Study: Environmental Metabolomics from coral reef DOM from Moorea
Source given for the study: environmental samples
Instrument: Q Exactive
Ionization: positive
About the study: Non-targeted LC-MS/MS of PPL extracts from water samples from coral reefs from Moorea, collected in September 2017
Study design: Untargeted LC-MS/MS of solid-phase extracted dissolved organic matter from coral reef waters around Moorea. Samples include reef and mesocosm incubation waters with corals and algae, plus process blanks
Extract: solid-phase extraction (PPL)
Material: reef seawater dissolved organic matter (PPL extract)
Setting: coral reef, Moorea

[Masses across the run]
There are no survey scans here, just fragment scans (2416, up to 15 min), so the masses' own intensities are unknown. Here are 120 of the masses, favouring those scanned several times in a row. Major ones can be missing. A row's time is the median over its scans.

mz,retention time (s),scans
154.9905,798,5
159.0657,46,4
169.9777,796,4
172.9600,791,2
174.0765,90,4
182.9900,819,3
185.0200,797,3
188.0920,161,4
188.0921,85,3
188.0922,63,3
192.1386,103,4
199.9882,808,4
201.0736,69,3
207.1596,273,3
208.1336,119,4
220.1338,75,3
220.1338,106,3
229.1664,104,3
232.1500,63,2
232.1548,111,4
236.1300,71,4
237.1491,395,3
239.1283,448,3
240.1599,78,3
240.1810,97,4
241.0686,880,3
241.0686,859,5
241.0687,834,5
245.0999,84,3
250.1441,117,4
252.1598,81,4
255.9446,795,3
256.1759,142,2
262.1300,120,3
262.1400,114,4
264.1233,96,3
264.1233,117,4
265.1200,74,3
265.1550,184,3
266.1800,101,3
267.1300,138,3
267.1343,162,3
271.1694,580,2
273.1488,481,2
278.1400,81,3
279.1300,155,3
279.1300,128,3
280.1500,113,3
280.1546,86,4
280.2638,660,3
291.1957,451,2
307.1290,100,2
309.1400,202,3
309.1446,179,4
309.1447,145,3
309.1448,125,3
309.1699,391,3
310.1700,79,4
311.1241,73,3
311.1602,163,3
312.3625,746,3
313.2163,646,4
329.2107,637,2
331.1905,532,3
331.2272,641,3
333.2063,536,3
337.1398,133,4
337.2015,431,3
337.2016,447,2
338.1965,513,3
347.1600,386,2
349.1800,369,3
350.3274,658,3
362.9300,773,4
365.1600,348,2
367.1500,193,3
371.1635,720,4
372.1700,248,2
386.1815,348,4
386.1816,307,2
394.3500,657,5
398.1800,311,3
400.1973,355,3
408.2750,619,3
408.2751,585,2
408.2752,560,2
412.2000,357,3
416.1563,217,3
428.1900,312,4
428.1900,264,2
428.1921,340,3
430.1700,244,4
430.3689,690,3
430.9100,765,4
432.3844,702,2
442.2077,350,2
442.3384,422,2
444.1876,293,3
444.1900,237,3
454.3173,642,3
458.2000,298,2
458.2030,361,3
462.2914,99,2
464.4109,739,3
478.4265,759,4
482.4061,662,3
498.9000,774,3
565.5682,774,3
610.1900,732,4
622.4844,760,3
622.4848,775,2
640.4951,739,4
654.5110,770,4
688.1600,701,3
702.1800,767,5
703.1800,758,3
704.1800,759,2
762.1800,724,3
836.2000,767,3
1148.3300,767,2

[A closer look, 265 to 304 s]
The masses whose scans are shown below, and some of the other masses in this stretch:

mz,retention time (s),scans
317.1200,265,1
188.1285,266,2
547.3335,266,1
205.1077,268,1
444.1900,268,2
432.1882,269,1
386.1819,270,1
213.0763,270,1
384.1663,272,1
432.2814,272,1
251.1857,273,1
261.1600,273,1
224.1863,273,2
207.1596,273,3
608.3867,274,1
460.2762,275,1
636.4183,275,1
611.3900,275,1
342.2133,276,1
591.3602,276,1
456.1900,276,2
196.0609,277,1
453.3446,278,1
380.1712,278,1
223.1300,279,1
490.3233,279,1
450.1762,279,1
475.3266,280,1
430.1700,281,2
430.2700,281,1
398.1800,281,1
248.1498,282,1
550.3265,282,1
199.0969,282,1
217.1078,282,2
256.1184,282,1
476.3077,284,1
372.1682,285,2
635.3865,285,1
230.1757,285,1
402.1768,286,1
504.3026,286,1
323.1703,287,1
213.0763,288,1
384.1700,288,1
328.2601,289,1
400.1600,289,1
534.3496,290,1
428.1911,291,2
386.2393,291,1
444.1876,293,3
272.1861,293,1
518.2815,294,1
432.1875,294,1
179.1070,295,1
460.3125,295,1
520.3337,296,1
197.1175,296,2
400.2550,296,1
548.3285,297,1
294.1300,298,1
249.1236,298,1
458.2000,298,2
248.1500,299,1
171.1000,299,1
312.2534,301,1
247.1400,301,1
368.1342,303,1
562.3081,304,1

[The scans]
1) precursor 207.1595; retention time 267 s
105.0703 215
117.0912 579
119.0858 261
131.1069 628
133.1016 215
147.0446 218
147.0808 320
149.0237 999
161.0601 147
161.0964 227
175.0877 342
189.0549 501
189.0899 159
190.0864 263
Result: C10H23O4+; most likely C10H22O4 as [M+H]+. No structure assigned.

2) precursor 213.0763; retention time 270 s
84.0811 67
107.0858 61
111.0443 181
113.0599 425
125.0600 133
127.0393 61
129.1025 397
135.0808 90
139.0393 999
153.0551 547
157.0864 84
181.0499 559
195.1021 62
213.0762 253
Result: Candidate ion formulas, none certain: C10H13O5+, score 0.89. The first would be C10H12O5 as [M+H]+. If C10H13O5+: assigned ions: 181.0499 C9H9O4+, 157.0864 C8H13O3+, 153.0551 C8H9O3+, 139.0393 C7H7O3+, 135.0808 C9H11O+, 127.0393 C6H7O3+, 125.0600 C7H9O2+, 113.0599 C6H9O2+, 111.0443 C6H7O2+, 107.0858 C8H11+. Mass differences fit CH4O to 181.0499, C2H4O2 to 153.0551.

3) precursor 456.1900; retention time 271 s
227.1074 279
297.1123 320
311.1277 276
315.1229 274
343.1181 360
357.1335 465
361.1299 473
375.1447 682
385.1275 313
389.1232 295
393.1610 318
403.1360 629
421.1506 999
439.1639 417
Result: Mass differences fit NH3 to 439.1639.

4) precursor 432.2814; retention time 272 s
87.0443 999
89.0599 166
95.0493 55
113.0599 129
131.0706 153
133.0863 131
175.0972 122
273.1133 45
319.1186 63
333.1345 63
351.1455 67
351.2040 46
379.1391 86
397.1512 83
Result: [M+NH4]+ of C18H38O10, probably Nonaethylene glycol, OCCOCCOCCOCCOCCOCCOCCOCCOCCO. Estimated probability 0.74. Class: Organooxygen compounds.
Assigned peaks:
- 87.0443 C4H7O2+
- 89.0599 C4H9O2+ (piece *CCOCCO)
- 95.0493 C6H7O+
- 113.0599 C6H9O2+
- 131.0706 C6H11O3+
- 133.0863 C6H13O3+ (piece *CCOCCOCCO)
- 175.0972 C8H15O4+
Ranked candidates for C18H38O10 [M+NH4]+:
- Nonaethylene glycol, OCCOCCOCCOCCOCCOCCOCCOCCOCCO (0.74)
- something else (0.26)

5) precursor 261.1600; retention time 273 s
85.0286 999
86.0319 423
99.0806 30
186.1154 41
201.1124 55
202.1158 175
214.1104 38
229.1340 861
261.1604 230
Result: Best ion formula, uncertain: C15H21N2O2+. Estimated probability 0.63.
Assigned peaks:
- 85.0286 C4H5O2+
- 229.1340 C14H17N2O+ loss of CH4O
- 261.1604 C15H21N2O2+ precursor

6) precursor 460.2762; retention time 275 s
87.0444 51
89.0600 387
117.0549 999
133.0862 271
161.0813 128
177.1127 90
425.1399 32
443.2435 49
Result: [M+NH4]+ of C19H38O11, probably COC(=O)COCCOCCOCCOCCOCCOCCOCCOCCO. Estimated probability 0.72. Class: Carboxylic acids and derivatives.
Assigned peaks:
- 87.0444 C4H7O2+
- 89.0600 C4H9O2+ (piece *CCOCCO)
- 117.0549 C5H9O3+
- 133.0862 C6H13O3+ (piece *CCOCCOCCO)
- 161.0813 C7H13O4+
- 177.1127 C8H17O4+ (piece *CCOCCOCCOCCO)
Ranked candidates for C19H38O11 [M+NH4]+:
- COC(=O)COCCOCCOCCOCCOCCOCCOCCOCCO (0.72)
- O=C(O)CCOCCOCCOCCOCCOCCOCCOCCOCCO (0.05)
- something else (0.23)

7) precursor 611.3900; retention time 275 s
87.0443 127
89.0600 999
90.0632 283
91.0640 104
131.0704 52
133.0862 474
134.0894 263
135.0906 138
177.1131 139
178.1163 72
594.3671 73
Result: Low-mass fragments fit 133.0862 C6H13O3+, 131.0704 C6H11O3+, 89.0600 C4H9O2+, 87.0443 C4H7O2+.

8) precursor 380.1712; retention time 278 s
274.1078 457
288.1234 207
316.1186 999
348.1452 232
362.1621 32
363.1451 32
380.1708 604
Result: Composition C19H26NO7+; not identified further. Estimated probability 0.96.
Assigned peaks:
- 274.1078 C15H16NO4+
- 288.1234 C16H18NO4+ loss of C3H8O3
- 316.1186 C17H18NO5+
- 348.1452 C18H22NO6+ loss of CH4O
- 380.1708 C19H26NO7+ precursor

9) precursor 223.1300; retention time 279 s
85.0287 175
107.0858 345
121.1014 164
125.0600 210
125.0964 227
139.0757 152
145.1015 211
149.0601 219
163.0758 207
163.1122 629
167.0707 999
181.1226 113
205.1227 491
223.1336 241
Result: Low-mass fragments fit 125.0964 C8H13O+, 85.0287 C4H5O2+.

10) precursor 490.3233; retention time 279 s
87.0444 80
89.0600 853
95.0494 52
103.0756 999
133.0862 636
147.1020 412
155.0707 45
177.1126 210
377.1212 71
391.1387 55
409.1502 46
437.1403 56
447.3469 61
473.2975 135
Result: [M+NH4]+ of C21H44O11, probably COCCOCCOCCOCCOCCOCCOCCOCCOCCOCCO. Estimated probability 0.73. Class: Organooxygen compounds.
Assigned peaks:
- 87.0444 C4H7O2+
- 89.0600 C4H9O2+
- 95.0494 C6H7O+
- 103.0756 C5H11O2+ (piece *CCOCCOC)
- 133.0862 C6H13O3+
- 147.1020 C7H15O3+ (piece *CCOCCOCCOC)
- 155.0707 C8H11O3+
- 177.1126 C8H17O4+
- 473.2975 C21H45O11+ loss of NH3
Ranked candidates for C21H44O11 [M+NH4]+:
- COCCOCCOCCOCCOCCOCCOCCOCCOCCOCCO (0.73)
- something else (0.27)

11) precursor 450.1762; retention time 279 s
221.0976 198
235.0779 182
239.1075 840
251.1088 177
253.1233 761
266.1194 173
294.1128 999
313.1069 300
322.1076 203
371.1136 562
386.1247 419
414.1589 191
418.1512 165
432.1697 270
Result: Best ion formula, uncertain: C22H28NO9+. A better scan would help confirm this. Estimated probability 0.78.
Assigned peaks:
- 239.1075 C16H15O2+
- 253.1233 C17H17O2+
- 313.1069 C18H17O5+
- 322.1076 C19H16NO4+
- 371.1136 C20H19O7+
- 386.1247 C20H20NO7+
- 418.1512 C21H24NO8+ loss of CH4O

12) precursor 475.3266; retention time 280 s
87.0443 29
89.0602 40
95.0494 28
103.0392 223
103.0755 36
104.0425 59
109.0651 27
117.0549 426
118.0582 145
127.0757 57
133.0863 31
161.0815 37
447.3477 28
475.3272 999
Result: C24H44N4NaO4+; most likely C24H44N4O4 as [M+Na]+. No structure assigned. Another ion of the same compound would help confirm this. Estimated probability 0.73.
Assigned peaks:
- 87.0443 C4H7O2+
- 95.0494 C6H7O+
- 103.0392 C4H7O3+
- 103.0755 C5H11O2+
- 109.0651 C7H9O+
- 117.0549 C5H9O3+
- 127.0757 C7H11O2+
- 475.3272 C24H44N4NaO4+ precursor

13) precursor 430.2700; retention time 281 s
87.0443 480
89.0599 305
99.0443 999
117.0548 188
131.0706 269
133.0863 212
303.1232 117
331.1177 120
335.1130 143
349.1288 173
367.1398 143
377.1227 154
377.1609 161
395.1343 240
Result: Low-mass fragments fit 133.0863 C6H13O3+, 131.0706 C6H11O3+, 117.0548 C5H9O3+, 99.0443 C5H7O2+, 89.0599 C4H9O2+, 87.0443 C4H7O2+.

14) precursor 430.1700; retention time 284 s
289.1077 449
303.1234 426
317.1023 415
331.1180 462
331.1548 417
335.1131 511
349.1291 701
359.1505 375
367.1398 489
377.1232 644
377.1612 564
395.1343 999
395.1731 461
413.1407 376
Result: C19H28NO10+; most likely C19H24O10 as [M+NH4]+. No structure assigned. Estimated probability 0.95.
Assigned peaks:
- 289.1077 C16H17O5+
- 303.1234 C17H19O5+
- 317.1023 C17H17O6+
- 331.1180 C18H19O6+
- 335.1131 C17H19O7+
- 349.1291 C18H21O7+
- 367.1398 C18H23O8+ loss of CH5NO2
- 377.1232 C19H21O8+ loss of 2 H2O + NH3
- 395.1343 C19H23O9+ loss of H2O + NH3

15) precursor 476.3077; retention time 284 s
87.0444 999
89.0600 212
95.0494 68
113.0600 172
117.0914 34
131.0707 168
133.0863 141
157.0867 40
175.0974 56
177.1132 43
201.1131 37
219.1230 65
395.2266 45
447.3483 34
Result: [M+NH4]+ of C20H42O11, probably decaethylene glycol, OCCOCCOCCOCCOCCOCCOCCOCCOCCOCCO. Estimated probability 0.72. Class: Organooxygen compounds.
Assigned peaks:
- 87.0444 C4H7O2+
- 89.0600 C4H9O2+ (piece *CCOCCO)
- 95.0494 C6H7O+
- 113.0600 C6H9O2+
- 131.0707 C6H11O3+
- 133.0863 C6H13O3+ (piece *CCOCCOCCO)
- 157.0867 C8H13O3+
- 175.0974 C8H15O4+
- 177.1132 C8H17O4+ (piece *CCOCCOCCOCCO)
- 219.1230 C10H19O5+
- 395.2266 C18H35O9+
Ranked candidates for C20H42O11 [M+NH4]+:
- decaethylene glycol, OCCOCCOCCOCCOCCOCCOCCOCCOCCOCCO (0.72)
- COC(COCCOCCOCCOCCOCCOCCOCCOCCO)OC (0.03)
- something else (0.25)

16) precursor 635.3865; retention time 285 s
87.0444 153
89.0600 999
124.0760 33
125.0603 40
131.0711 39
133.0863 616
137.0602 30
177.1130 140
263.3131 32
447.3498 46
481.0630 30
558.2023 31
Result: [M+H]+ of C28H58O15, probably HO-PEG14-OH, OCCOCCOCCOCCOCCOCCOCCOCCOCCOCCOCCOCCOCCOCCO. Estimated probability 0.81. Class: Organooxygen compounds.
Assigned peaks:
- 87.0444 C4H7O2+
- 89.0600 C4H9O2+ (piece *CCOCCO)
- 133.0863 C6H13O3+ (piece *CCOCCOCCO)
- 177.1130 C8H17O4+ (piece *CCOCCOCCOCCO)
Ranked candidates for C28H58O15 [M+H]+:
- HO-PEG14-OH, OCCOCCOCCOCCOCCOCCOCCOCCOCCOCCOCCOCCOCCOCCO (0.81)
- something else (0.19)

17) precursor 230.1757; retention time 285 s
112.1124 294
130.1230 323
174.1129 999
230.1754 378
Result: [M+H]+ of C12H23NO3, probably Icaridin, CCC(C)OC(=O)N1CCCCC1CCO. Estimated probability 0.81.
Assigned peaks:
- 112.1124 C7H14N+
- 130.1230 C7H16NO+ (piece *N1CCCCC1CCO)
- 174.1129 C8H16NO3+ (piece *OC(=O)N1CCCCC1CCO)
- 230.1754 C12H24NO3+ precursor
Ranked candidates for C12H23NO3 [M+H]+:
- Icaridin, CCC(C)OC(=O)N1CCCCC1CCO (0.81)
- something else (0.19)

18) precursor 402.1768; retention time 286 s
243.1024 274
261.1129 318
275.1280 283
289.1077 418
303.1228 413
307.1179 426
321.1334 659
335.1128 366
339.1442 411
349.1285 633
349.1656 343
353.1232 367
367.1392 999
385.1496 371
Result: C18H28NO9+; most likely C18H24O9 as [M+NH4]+. No structure assigned. Estimated probability 0.97.
Assigned peaks:
- 243.1024 C15H15O3+
- 261.1129 C15H17O4+
- 275.1280 C16H19O4+
- 289.1077 C16H17O5+
- 303.1228 C17H19O5+
- 307.1179 C16H19O6+
- 321.1334 C17H21O6+
- 335.1128 C17H19O7+
- 339.1442 C17H23O7+ loss of CH5NO2
- 349.1285 C18H21O7+ loss of 2 H2O + NH3
- 353.1232 C17H21O8+
- 367.1392 C18H23O8+ loss of H2O + NH3
- 385.1496 C18H25O9+ loss of NH3

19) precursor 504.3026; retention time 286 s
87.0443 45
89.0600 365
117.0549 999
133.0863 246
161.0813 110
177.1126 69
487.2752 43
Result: [M+NH4]+ of C21H42O12, probably COC(=O)COCCOCCOCCOCCOCCOCCOCCOCCOCCO. Estimated probability 0.79.
Assigned peaks:
- 87.0443 C4H7O2+
- 89.0600 C4H9O2+ (piece *CCOCCO)
- 117.0549 C5H9O3+
- 133.0863 C6H13O3+ (piece *CCOCCOCCO)
- 161.0813 C7H13O4+
- 177.1126 C8H17O4+ (piece *CCOCCOCCOCCO)
- 487.2752 C21H43O12+ loss of NH3
Ranked candidates for C21H42O12 [M+NH4]+:
- COC(=O)COCCOCCOCCOCCOCCOCCOCCOCCOCCO (0.79)
- something else (0.21)

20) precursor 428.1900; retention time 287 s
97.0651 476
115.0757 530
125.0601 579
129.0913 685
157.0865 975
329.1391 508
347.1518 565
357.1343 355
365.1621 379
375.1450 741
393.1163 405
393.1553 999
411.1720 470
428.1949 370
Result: C20H30NO9+; most likely C20H26O9 as [M+NH4]+. No structure assigned. Estimated probability 0.99.
Assigned peaks:
- 97.0651 C6H9O+
- 115.0757 C6H11O2+
- 125.0601 C7H9O2+
- 129.0913 C7H13O2+
- 157.0865 C8H13O3+
- 329.1391 C19H21O5+
- 357.1343 C20H21O6+
- 375.1450 C20H23O7+ loss of 2 H2O + NH3
- 393.1553 C20H25O8+ loss of H2O + NH3
- 428.1949 C20H30NO9+ precursor

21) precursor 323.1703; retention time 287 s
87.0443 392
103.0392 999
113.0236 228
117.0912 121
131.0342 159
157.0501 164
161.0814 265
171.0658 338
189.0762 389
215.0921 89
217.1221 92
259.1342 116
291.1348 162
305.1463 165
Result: Candidate ion formulas, none certain: C14H27O8+, score 0.71. The first would be C14H26O8 as [M+H]+. If C14H27O8+: fragment formulas: 189.0762 C8H13O5+, 171.0658 C8H11O4+, 161.0814 C7H13O4+, 157.0501 C7H9O4+, 131.0342 C5H7O4+, 117.0912 C6H13O2+, 113.0236 C5H5O3+, 103.0392 C4H7O3+, 87.0443 C4H7O2+.

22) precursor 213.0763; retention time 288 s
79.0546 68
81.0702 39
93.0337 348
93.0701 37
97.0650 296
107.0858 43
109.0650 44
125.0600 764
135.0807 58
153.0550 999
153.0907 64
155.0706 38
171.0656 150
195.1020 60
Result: C10H13O5+; most likely C10H12O5 as [M+H]+. No structure assigned. Estimated probability 0.72.
Assigned peaks:
- 79.0546 C6H7+
- 93.0337 C6H5O+
- 97.0650 C6H9O+
- 107.0858 C8H11+
- 109.0650 C7H9O+
- 125.0600 C7H9O2+ loss of C3H4O3
- 135.0807 C9H11O+ loss of CH2O4
- 153.0550 C8H9O3+ loss of C2H4O2
- 171.0656 C8H11O4+ loss of C2H2O

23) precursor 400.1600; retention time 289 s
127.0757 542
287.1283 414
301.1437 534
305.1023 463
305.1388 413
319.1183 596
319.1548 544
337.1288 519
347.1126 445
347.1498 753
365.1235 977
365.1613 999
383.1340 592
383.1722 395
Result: C18H26NO9+; most likely C18H22O9 as [M+NH4]+. No structure assigned. Estimated probability 0.98.
Assigned peaks:
- 127.0757 C7H11O2+
- 287.1283 C17H19O4+
- 305.1023 C16H17O6+
- 305.1388 C17H21O5+ loss of CH5NO4
- 319.1183 C17H19O6+
- 337.1288 C17H21O7+ loss of CH5NO2
- 347.1126 C18H19O7+ loss of 2 H2O + NH3
- 365.1235 C18H21O8+ loss of H2O + NH3
- 383.1340 C18H23O9+ loss of NH3

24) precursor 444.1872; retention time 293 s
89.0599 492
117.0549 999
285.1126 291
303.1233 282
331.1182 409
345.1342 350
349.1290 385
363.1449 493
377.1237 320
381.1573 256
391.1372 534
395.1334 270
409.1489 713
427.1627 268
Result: C20H30NO10+; most likely C20H26O10 as [M+NH4]+. No structure assigned. Estimated probability 0.95.
Assigned peaks:
- 89.0599 C4H9O2+
- 117.0549 C5H9O3+
- 285.1126 C17H17O4+
- 303.1233 C17H19O5+
- 331.1182 C18H19O6+
- 345.1342 C19H21O6+
- 349.1290 C18H21O7+
- 363.1449 C19H23O7+
- 377.1237 C19H21O8+
- 395.1334 C19H23O9+
- 409.1489 C20H25O9+ loss of H2O + NH3

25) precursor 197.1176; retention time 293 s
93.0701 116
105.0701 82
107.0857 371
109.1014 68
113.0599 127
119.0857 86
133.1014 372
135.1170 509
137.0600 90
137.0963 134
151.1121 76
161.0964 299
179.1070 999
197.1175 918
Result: Putatively Loliolide (C11H16O3, [M+H]+): CC1(C)CC(O)CC2(C)OC(=O)C=C12.
Assigned peaks:
- 93.0701 C7H9+
- 105.0701 C8H9+ loss of C3H8O3
- 107.0857 C8H11+ loss of C3H6O3
- 109.1014 C8H13+ loss of C3H4O3
- 113.0599 C6H9O2+ loss of C5H8O
- 119.0857 C9H11+ loss of C2H6O3
- 133.1014 C10H13+ loss of CH2O2 + H2O
- 135.1170 C10H15+ loss of CH2O3
- 137.0600 C8H9O2+ loss of C3H8O
- 137.0963 C9H13O+ loss of C2H4O2
- 151.1121 C10H15O+ loss of CH2O2
- 161.0964 C11H13O+ loss of 2 H2O
- 179.1070 C11H15O2+ loss of H2O
- 197.1175 C11H17O3+ precursor

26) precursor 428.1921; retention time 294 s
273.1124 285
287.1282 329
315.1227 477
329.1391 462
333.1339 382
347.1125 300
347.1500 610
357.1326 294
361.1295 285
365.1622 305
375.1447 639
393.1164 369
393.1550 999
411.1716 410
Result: C20H30NO9+; most likely C20H26O9 as [M+NH4]+. No structure assigned. Estimated probability 0.97.
Assigned peaks:
- 287.1282 C17H19O4+
- 315.1227 C18H19O5+
- 329.1391 C19H21O5+
- 333.1339 C18H21O6+
- 347.1125 C18H19O7+
- 347.1500 C19H23O6+
- 357.1326 C20H21O6+
- 361.1295 C19H21O7+
- 375.1447 C20H23O7+ loss of 2 H2O + NH3
- 393.1550 C20H25O8+ loss of H2O + NH3

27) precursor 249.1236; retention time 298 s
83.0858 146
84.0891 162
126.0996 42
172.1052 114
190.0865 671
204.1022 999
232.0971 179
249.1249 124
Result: C13H17N2O3+; most likely C13H16N2O3 as [M+H]+. No structure assigned. Estimated probability 0.91.
Assigned peaks:
- 83.0858 C6H11+
- 190.0865 C11H12NO2+ loss of C2H5NO
- 204.1022 C12H14NO2+ loss of CH3NO
- 232.0971 C13H14NO3+ loss of NH3
- 249.1249 C13H17N2O3+ precursor
Ranked candidates for C13H16N2O3 [M+H]+:
- 2-(5-methoxy-1,3-dimethyl-2-oxoindol-3-yl)acetamide, COc1ccc2c(c1)C(C)(CC(N)=O)C(=O)N2C (0.30)
- something else (0.70)

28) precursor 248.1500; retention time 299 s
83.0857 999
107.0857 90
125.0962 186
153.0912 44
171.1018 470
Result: C11H22NO5+; most likely C11H18O5 as [M+NH4]+. No structure assigned. Estimated probability 0.91.
Assigned peaks:
- 83.0857 C6H11+
- 107.0857 C8H11+
- 125.0962 C8H13O+
- 153.0912 C9H13O2+
- 171.1018 C9H15O3+ loss of C2H7NO2

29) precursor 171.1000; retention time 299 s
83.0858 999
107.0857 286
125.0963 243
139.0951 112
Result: C9H15O3+; most likely C9H14O3 as [M+H]+. No structure assigned. Estimated probability 0.76.
Assigned peaks:
- 83.0858 C6H11+ loss of C3H4O3
- 107.0857 C8H11+ loss of CH2O2 + H2O
- 125.0963 C8H13O+ loss of CH2O2

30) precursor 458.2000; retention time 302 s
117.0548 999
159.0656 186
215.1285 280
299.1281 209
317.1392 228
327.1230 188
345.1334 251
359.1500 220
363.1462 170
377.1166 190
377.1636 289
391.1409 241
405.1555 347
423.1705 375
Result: C21H32NO10+; most likely C21H28O10 as [M+NH4]+. No structure assigned. Estimated probability 0.93.
Assigned peaks:
- 117.0548 C5H9O3+
- 159.0656 C7H11O4+
- 215.1285 C11H19O4+
- 299.1281 C18H19O4+
- 317.1392 C18H21O5+
- 327.1230 C19H19O5+
- 345.1334 C19H21O6+
- 359.1500 C20H23O6+
- 363.1462 C19H23O7+
- 391.1409 C20H23O8+
- 405.1555 C21H25O8+ loss of 2 H2O + NH3

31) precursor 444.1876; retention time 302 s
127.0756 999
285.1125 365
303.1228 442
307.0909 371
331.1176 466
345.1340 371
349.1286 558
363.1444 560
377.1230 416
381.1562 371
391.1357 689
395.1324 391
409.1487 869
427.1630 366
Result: Composition C20H30NO10+; not identified further. Estimated probability 1.00.
Assigned peaks:
- 127.0756 C7H11O2+
- 285.1125 C17H17O4+
- 303.1228 C17H19O5+
- 307.0909 C11H17NO9+•
- 331.1176 C18H19O6+
- 345.1340 C19H21O6+
- 349.1286 C18H21O7+
- 363.1444 C19H23O7+
- 377.1230 C19H21O8+
- 381.1562 C19H25O8+ loss of CH5NO2
- 409.1487 C20H25O9+ loss of H2O + NH3

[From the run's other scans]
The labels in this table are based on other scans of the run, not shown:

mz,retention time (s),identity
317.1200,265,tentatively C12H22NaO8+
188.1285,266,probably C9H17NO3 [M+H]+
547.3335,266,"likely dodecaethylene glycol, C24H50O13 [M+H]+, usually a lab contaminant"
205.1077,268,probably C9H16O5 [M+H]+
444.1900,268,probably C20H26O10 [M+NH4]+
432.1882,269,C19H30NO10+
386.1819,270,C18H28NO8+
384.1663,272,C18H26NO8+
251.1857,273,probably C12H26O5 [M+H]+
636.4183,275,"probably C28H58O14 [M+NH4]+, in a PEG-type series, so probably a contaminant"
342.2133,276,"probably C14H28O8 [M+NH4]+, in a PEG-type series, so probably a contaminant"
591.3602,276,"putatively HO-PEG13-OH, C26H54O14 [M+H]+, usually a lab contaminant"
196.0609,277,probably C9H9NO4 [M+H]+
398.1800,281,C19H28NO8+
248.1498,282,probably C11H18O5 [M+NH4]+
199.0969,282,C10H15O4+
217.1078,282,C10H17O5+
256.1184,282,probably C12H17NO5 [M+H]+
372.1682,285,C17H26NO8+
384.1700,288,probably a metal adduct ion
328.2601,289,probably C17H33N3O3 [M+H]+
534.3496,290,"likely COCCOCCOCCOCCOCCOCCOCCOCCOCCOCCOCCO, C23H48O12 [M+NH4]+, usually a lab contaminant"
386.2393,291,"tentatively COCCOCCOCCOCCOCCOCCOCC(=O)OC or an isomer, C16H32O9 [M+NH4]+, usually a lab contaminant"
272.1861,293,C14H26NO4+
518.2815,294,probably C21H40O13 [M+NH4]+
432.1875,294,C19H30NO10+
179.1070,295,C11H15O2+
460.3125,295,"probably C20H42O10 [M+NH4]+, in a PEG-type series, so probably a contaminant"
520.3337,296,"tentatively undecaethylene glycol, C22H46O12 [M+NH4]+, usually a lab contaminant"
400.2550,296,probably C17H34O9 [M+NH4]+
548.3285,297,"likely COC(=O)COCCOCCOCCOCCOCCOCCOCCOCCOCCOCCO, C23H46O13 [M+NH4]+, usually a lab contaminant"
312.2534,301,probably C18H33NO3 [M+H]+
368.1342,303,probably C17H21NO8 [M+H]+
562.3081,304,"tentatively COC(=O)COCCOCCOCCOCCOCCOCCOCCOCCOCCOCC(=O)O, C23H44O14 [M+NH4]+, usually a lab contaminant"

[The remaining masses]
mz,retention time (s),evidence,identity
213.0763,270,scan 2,unassigned
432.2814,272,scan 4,"likely Nonaethylene glycol, C18H38O10 [M+NH4]+, usually a lab contaminant"
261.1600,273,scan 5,tentatively C15H21N2O2+
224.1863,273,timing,probably [M+NH4]+ of the molecule that gives 207.1596 (C10H22O4)
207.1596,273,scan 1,probably C10H22O4 [M+H]+
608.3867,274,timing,"probably [M+NH4]+ of the molecule that gives 591.3602 (putatively HO-PEG13-OH), usually a lab contaminant"
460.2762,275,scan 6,"likely COC(=O)COCCOCCOCCOCCOCCOCCOCCOCCO, C19H38O11 [M+NH4]+, usually a lab contaminant"
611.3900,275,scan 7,unassigned
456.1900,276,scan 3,unassigned
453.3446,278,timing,probably [M+H]+ of the molecule that gives 475.3266 (C24H44N4O4)
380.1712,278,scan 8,C19H26NO7+
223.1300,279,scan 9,unassigned
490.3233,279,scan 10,"likely COCCOCCOCCOCCOCCOCCOCCOCCOCCOCCO, C21H44O11 [M+NH4]+, usually a lab contaminant"
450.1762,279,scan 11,tentatively C22H28NO9+
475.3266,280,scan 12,probably C24H44N4O4 [M+Na]+
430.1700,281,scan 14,probably C19H24O10 [M+NH4]+
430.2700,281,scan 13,unassigned
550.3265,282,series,"likely an ethoxylated polymer, in a series with steps of C2H4O"
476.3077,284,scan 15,"likely decaethylene glycol, C20H42O11 [M+NH4]+, usually a lab contaminant"
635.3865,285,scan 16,"likely HO-PEG14-OH, C28H58O15 [M+H]+, usually a lab contaminant"
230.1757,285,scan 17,"likely Icaridin, C12H23NO3 [M+H]+"
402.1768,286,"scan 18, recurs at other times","probably C18H24O9 [M+NH4]+ (perhaps background, or a peak's tail)"
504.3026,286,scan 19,"likely COC(=O)COCCOCCOCCOCCOCCOCCOCCOCCOCCO, C21H42O12 [M+NH4]+, usually a lab contaminant"
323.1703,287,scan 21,unassigned
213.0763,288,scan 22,probably C10H12O5 [M+H]+
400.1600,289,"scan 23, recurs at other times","probably C18H22O9 [M+NH4]+ (perhaps background, or a peak's tail)"
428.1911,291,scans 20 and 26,probably C20H26O9 [M+NH4]+
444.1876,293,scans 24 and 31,probably C20H26O10 [M+NH4]+
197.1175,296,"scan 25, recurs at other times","putatively Loliolide, C11H16O3 [M+H]+ (perhaps background, or a peak's tail)"
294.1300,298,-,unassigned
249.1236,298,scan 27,probably C13H16N2O3 [M+H]+
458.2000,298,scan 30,probably C21H28O10 [M+NH4]+
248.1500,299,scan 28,probably C11H18O5 [M+NH4]+
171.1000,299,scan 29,probably C9H14O3 [M+H]+
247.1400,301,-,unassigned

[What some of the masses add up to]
- At 273 s, 2 masses probably come from one molecule, C10H22O4: 207.1596 [M+H]+ and 224.1863 [M+NH4]+.
- At 276 s, 2 masses probably come from one molecule, putatively HO-PEG13-OH (C26H54O14), usually a lab contaminant: 591.3602 [M+H]+ and 608.3867 [M+NH4]+.
- At 280 s, 2 masses probably come from one molecule, C24H44N4O4: 475.3266 [M+Na]+ and 453.3446 [M+H]+.